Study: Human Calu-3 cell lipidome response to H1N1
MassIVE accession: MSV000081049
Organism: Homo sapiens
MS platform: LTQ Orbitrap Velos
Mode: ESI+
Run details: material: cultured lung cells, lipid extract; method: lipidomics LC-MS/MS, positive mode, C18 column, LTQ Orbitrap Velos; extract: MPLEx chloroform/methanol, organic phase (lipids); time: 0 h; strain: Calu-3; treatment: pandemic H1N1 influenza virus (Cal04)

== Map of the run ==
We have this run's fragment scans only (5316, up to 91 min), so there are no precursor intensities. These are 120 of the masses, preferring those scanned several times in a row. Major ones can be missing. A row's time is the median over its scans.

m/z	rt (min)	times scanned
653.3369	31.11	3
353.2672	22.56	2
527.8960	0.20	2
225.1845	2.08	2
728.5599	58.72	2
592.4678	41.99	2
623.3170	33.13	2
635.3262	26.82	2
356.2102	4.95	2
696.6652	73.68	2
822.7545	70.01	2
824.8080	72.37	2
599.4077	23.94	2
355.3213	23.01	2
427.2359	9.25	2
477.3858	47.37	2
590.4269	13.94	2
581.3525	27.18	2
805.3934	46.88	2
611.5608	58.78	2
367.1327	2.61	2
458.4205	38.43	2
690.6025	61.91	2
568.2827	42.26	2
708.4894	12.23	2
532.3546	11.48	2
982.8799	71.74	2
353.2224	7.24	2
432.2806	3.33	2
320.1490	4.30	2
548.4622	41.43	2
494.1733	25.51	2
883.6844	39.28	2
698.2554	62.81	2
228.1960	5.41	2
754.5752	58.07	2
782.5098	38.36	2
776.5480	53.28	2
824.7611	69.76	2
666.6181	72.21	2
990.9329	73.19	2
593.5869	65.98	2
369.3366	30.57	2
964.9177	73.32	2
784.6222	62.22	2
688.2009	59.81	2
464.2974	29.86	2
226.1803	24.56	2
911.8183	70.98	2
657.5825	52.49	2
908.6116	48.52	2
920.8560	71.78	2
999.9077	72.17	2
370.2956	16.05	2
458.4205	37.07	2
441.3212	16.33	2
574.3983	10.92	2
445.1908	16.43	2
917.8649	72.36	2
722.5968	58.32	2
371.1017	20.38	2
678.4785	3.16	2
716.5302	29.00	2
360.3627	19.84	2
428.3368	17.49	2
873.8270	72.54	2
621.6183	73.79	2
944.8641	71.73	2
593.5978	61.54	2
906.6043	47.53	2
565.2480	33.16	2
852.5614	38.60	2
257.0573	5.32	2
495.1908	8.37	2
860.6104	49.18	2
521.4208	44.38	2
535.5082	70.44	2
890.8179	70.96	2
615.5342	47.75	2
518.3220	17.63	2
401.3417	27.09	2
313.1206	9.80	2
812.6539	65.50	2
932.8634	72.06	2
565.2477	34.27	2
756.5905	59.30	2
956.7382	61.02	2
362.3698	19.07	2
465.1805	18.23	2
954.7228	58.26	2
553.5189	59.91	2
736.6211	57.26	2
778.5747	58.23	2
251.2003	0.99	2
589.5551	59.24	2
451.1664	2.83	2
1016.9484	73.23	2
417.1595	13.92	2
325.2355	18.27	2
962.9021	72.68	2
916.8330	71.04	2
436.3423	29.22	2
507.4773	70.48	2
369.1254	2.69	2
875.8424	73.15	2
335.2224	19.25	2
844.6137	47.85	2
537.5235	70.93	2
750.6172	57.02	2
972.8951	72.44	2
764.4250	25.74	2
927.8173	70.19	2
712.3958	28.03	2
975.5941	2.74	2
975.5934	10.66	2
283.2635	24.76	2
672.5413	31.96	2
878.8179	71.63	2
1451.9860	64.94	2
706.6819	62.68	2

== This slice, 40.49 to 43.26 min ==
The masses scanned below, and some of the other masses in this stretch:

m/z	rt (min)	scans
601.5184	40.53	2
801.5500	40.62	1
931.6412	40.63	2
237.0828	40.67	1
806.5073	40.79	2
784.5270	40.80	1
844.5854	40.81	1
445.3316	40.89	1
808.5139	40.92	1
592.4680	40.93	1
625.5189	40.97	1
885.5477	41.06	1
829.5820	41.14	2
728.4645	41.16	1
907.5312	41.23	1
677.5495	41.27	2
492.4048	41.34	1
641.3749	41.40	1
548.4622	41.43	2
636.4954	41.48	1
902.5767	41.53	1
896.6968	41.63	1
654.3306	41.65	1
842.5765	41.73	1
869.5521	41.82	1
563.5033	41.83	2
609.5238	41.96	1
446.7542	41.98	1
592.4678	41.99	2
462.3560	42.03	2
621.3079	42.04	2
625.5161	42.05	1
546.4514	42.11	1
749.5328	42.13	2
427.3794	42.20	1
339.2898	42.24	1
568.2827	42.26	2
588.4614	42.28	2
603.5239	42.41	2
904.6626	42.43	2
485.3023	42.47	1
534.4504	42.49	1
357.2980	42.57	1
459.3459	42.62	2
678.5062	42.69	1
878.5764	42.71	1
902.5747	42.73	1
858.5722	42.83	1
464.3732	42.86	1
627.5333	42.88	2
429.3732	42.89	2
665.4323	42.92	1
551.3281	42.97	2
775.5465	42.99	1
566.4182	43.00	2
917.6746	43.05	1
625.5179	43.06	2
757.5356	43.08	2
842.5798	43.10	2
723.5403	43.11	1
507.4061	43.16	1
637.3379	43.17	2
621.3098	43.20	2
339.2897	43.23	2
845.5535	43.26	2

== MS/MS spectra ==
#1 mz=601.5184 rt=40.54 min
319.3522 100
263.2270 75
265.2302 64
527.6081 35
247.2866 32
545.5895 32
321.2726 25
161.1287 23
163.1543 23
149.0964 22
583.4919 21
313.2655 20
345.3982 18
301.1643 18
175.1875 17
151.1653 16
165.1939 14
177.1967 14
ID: Ion formula probably C39H69O4+. This scan alone may not settle the call.

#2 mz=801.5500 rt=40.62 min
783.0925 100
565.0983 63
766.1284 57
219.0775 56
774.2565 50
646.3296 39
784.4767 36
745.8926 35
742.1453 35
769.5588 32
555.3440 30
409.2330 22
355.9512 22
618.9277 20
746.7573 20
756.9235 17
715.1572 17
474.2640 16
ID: Ion formula probably C48H73N4O6+. Another ion of the same compound would help confirm this. Some main peaks are unassigned, so the spectrum may be mixed.

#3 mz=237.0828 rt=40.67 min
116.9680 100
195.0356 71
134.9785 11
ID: Reads as inorganic or metal-containing ion. (p = 0.93)

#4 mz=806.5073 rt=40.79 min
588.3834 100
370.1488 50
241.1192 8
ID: Ion C48H69N3NaO6+, likely [M+Na]+ of C48H69N3O6; structure open. (p = 0.75) Likely class: Benzene and substituted derivatives. This scan alone may not settle the call.

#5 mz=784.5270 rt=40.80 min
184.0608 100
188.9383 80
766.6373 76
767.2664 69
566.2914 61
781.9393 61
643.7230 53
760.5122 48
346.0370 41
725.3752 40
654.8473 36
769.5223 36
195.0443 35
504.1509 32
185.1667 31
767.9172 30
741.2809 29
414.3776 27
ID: Comes out with scan 4, and together they fit one molecule, C48H69N3O6, as [M+Na]+ there and [M+H]+ here. The ion is then C48H70N3O6+.

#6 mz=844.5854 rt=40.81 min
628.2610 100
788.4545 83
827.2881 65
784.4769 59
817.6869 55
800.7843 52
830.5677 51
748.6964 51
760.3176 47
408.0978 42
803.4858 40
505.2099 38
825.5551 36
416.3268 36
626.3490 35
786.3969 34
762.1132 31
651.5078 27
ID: Ion formula probably C49H83NO8P+. Some main peaks are unassigned, so the spectrum may be mixed.

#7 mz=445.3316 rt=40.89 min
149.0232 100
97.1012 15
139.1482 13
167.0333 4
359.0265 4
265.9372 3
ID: Fragment formulas: 167.0333 C8H7O4+, 149.0232 C8H5O3+, 139.1482 C10H19+, 97.1012 C7H13+. Ion C28H45O4+, likely [M+H]+ of C28H44O4; structure open. (p = 0.80).
Candidates for C28H44O4 [M+H]+, with the chance of each: CCCCCCC=CCCOC(=O)c1ccccc1C(=O)OCCCCCCCCCC (in silico), p=0.11 | not listed, p=0.89

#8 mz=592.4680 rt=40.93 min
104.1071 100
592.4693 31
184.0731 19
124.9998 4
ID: Lipid LPC O-24:1 (C32H66NO6P, [M+H]+); chains and positions are not fixed. (p = 0.94)

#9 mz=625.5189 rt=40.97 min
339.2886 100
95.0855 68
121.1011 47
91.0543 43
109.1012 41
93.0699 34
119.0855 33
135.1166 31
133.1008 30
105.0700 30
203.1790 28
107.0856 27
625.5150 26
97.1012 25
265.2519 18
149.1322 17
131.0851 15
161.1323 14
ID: Peaks explained: 339.2886 C21H39O3+, 121.1011 C9H13+, 109.1012 C8H13+, 95.0855 C7H11+, 93.0699 C7H9+, 91.0543 C7H7+. Ion C41H69O4+, likely [M+H-H2O]+ of C41H70O5; structure open. (p = 0.98) Likely class: Glycerolipids.

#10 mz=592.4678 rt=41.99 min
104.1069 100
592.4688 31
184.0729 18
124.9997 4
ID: Fragment formulas: 184.0729 C5H15NO4P+, 104.1069 C5H14NO+. Lipid LPC O-24:1 (C32H66NO6P, [M+H]+); chains and positions are not fixed. (p = 0.94)

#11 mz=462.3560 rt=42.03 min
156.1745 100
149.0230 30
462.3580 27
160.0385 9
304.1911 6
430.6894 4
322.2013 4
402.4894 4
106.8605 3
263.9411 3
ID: Fragments: 160.0385 C9H6NO2+, 156.1745 C10H22N+, 149.0230 C8H5O3+. Ion C28H48NO4+, likely [M+H]+ of C28H47NO4; structure open. (p = 0.95) Likely class: Benzene and substituted derivatives.

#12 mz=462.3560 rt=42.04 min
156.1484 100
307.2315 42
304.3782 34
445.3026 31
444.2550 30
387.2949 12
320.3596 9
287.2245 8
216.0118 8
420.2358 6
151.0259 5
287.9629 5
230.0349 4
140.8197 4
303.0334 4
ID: The ion is C28H48NO4+. This scan alone may not settle the call.

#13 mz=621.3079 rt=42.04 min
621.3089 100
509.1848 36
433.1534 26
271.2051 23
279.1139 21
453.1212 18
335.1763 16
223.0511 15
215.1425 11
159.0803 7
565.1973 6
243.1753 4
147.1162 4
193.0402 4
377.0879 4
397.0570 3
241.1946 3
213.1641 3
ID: Assigned ions: 509.1848 C25H35O7P2+, 433.1534 C19H31O7P2+, 271.2051 C19H27O+. Ion C33H51O7P2+, likely [M+H]+ of C33H50O7P2; structure open. (p = 0.95) Likely class: Benzene and substituted derivatives.

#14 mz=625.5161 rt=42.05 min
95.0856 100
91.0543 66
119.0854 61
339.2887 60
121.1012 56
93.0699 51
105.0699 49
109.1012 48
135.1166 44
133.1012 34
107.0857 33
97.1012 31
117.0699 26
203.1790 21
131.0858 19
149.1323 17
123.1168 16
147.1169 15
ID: Assigned product ions: 339.2887 C21H39O3+, 121.1012 C9H13+, 119.0854 C9H11+, 95.0856 C7H11+, 93.0699 C7H9+, 91.0543 C7H7+. Ion C41H69O4+, likely [M+H-H2O]+ of C41H70O5; structure open. (p = 0.98) Likely class: Glycerolipids.

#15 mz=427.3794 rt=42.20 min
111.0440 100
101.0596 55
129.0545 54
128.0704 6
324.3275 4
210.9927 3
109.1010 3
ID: Assigned product ions: 129.0545 C6H9O3+, 111.0440 C6H7O2+, 101.0596 C5H9O2+. Ion C26H51O4+, likely [M+H]+ of C26H50O4; structure open. (p = 0.98). Likely class: Fatty Acyls.
Candidates for C26H50O4 [M+H]+, with the chance of each: bis(8-methylnonyl) hexanedioate, CC(C)CCCCCCCOC(=O)CCCCC(=O)OCCCCCCCC(C)C, p=0.21 | didecyl hexanedioate, CCCCCCCCCCOC(=O)CCCCC(=O)OCCCCCCCCCC, p=0.08 | bis(5-methyl-2-propan-2-ylhexyl) hexanedioate, CC(C)CCC(COC(=O)CCCCC(=O)OCC(CCC(C)C)C(C)C)C(C)C, p=0.03 | not listed, p=0.68

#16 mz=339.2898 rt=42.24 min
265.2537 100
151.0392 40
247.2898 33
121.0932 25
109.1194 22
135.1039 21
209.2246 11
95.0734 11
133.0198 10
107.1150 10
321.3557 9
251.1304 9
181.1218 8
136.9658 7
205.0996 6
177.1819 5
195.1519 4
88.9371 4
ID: Fragment formulas: 265.2537 C18H33O+, 181.1218 C11H17O2+. Ion C21H39O3+, likely [M+H]+ of C21H38O3; structure open.

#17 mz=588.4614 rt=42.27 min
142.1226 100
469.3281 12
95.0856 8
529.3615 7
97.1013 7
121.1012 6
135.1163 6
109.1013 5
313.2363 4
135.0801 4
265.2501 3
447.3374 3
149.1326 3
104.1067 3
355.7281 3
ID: By mass alone: 142.1226 C8H16NO+, 135.1163 C10H15+, 121.1012 C9H13+, 97.1013 C7H13+, 95.0856 C7H11+. Tentative formulas, best first: C36H62NO5+, score 0.49. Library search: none.

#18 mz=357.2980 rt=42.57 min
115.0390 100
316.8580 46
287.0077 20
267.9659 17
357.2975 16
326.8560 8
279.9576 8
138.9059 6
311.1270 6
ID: Ion formula probably C21H41O4+. (p = 0.62) Likely class: Fatty Acyls.

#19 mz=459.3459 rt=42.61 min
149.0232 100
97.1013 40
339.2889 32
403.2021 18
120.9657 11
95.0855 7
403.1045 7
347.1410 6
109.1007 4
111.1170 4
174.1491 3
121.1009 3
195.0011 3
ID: Fragment formulas: 339.2889 C21H39O3+, 149.0232 C8H5O3+, 97.1013 C7H13+, 95.0855 C7H11+. Ion C29H47O4+, likely [M+H]+ of C29H46O4; structure open. (p = 0.89). Likely class: Benzene and substituted derivatives.
Candidates for C29H46O4 [M+H]+, with the chance of each: 1-O-decyl 2-O-[(E)-undec-2-enyl] benzene-1,2-dicarboxylate, CCCCCCCCC=CCOC(=O)c1ccccc1C(=O)OCCCCCCCCCC, p=0.13 | not listed, p=0.87

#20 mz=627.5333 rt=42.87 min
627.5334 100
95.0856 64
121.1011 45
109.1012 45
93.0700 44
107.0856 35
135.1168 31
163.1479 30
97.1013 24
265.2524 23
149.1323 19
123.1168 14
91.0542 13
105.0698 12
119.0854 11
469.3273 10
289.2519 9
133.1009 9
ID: Assigned ions: 121.1011 C9H13+, 109.1012 C8H13+, 95.0856 C7H11+, 93.0700 C7H9+. Ion C41H71O4+, likely [M+H-H2O]+ of C41H72O5; structure open. (p = 0.99) Likely class: Glycerolipids.

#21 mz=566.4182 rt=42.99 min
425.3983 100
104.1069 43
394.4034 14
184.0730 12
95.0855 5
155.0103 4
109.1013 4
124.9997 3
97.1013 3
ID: Fragment formulas: 425.3983 C27H53O3+, 394.4034 C26H52NO+, 184.0730 C5H15NO4P+, 104.1069 C5H14NO+. The ion is C29H61NO7P+. (p = 1.00) Likely class: Glycerophospholipids.

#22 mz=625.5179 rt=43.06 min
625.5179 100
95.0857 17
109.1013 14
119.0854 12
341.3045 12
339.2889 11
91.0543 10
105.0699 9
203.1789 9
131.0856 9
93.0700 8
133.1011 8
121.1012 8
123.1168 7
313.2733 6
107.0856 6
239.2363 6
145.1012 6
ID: Ion formula probably C41H69O4+.

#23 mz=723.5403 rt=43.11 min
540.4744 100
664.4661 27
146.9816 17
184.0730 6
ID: Fragment formulas: 664.4661 C36H68NNaO6P+, 540.4744 C34H63NNaO2+, 146.9816 C2H5NaO4P+. Lipid SM 34:2;O2 (C39H77N2O6P, [M+Na]+); chains and positions are not fixed. (p = 0.97)

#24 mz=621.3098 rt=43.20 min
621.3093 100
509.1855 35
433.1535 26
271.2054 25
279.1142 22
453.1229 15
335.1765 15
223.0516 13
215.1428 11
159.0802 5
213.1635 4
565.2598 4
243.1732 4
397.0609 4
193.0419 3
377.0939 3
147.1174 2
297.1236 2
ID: Peaks explained: 509.1855 C25H35O7P2+, 453.1229 C21H27O7P2+, 433.1535 C19H31O7P2+, 335.1765 C19H28O3P+, 279.1142 C15H20O3P+, 271.2054 C19H27O+. Ion C33H51O7P2+, likely [M+H]+ of C33H50O7P2; structure open. (p = 0.96) Likely class: Benzene and substituted derivatives.

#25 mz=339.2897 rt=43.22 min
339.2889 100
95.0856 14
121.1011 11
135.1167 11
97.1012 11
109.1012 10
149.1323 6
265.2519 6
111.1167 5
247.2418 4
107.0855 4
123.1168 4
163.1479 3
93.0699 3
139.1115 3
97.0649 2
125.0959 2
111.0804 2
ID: Assigned ions: 135.1167 C10H15+, 121.1011 C9H13+, 95.0856 C7H11+. MG 18:1, C21H40O4, [M+H-H2O]+ (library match). Double-bond position and branching are not determined. Class: monoacylglycerol.

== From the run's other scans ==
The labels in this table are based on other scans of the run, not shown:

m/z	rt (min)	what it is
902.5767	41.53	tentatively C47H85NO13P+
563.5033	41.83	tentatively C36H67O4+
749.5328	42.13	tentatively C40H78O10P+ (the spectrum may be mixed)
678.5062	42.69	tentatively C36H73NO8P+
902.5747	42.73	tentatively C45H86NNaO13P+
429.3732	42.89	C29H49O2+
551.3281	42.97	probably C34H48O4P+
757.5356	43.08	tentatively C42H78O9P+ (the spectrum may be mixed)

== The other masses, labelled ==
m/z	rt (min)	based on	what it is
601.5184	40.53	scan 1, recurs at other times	tentatively C39H69O4+ (perhaps background, or a peak's tail)
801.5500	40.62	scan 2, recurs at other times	tentatively C48H73N4O6+ (the spectrum may be mixed) (perhaps background, or a peak's tail)
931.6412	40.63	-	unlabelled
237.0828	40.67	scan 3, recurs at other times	probably an inorganic or metal-containing ion (perhaps background, or a peak's tail)
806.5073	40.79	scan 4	probably C48H69N3O6 [M+Na]+
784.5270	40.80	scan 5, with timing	probably [M+H]+ of the molecule that gives 806.5073 (C48H69N3O6)
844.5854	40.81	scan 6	tentatively C49H83NO8P+ (the spectrum may be mixed)
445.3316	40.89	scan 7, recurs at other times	probably C28H44O4 [M+H]+ (perhaps background, or a peak's tail)
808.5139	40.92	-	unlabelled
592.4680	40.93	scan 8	LPC O-24:1, C32H66NO6P [M+H]+
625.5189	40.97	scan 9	probably C41H70O5 [M+H-H2O]+
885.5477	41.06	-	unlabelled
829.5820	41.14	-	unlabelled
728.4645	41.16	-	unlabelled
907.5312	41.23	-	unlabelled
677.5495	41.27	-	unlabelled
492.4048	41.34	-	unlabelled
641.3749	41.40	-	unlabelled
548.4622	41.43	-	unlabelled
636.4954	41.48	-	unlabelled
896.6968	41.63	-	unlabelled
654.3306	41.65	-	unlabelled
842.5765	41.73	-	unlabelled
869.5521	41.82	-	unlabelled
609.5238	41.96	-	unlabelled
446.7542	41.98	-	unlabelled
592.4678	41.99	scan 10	LPC O-24:1, C32H66NO6P [M+H]+
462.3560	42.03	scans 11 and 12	probably C28H47NO4 [M+H]+
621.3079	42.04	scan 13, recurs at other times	probably C33H50O7P2 [M+H]+ (perhaps background, or a peak's tail)
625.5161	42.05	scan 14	probably C41H70O5 [M+H-H2O]+
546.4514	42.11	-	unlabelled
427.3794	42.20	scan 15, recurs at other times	probably C26H50O4 [M+H]+ (perhaps background, or a peak's tail)
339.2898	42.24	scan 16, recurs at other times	probably C21H38O3 [M+H]+ (perhaps background, or a peak's tail)
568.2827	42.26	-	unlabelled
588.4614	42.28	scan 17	unlabelled
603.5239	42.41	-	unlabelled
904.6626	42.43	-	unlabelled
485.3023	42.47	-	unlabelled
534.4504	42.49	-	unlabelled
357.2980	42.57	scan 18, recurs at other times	tentatively C21H41O4+ (perhaps background, or a peak's tail)
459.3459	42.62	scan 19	probably C29H46O4 [M+H]+
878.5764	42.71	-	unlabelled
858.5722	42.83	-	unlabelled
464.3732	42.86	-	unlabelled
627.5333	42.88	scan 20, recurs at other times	probably C41H72O5 [M+H-H2O]+ (perhaps background, or a peak's tail)
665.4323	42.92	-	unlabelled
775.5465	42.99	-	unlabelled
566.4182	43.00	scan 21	C29H61NO7P+
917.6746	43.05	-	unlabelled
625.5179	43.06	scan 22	tentatively C41H69O4+
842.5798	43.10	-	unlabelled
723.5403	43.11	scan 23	SM 34:2;O2, C39H77N2O6P [M+Na]+
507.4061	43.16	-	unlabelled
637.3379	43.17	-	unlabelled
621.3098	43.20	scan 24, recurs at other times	probably C33H50O7P2 [M+H]+ (perhaps background, or a peak's tail)
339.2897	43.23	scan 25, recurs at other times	putatively MG 18:1, C21H40O4 [M+H-H2O]+ (perhaps background, or a peak's tail)
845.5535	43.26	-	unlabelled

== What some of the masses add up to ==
- At 40.79 min, 2 masses probably come from one molecule, C48H69N3O6: 806.5073 [M+Na]+ and 784.5270 [M+H]+.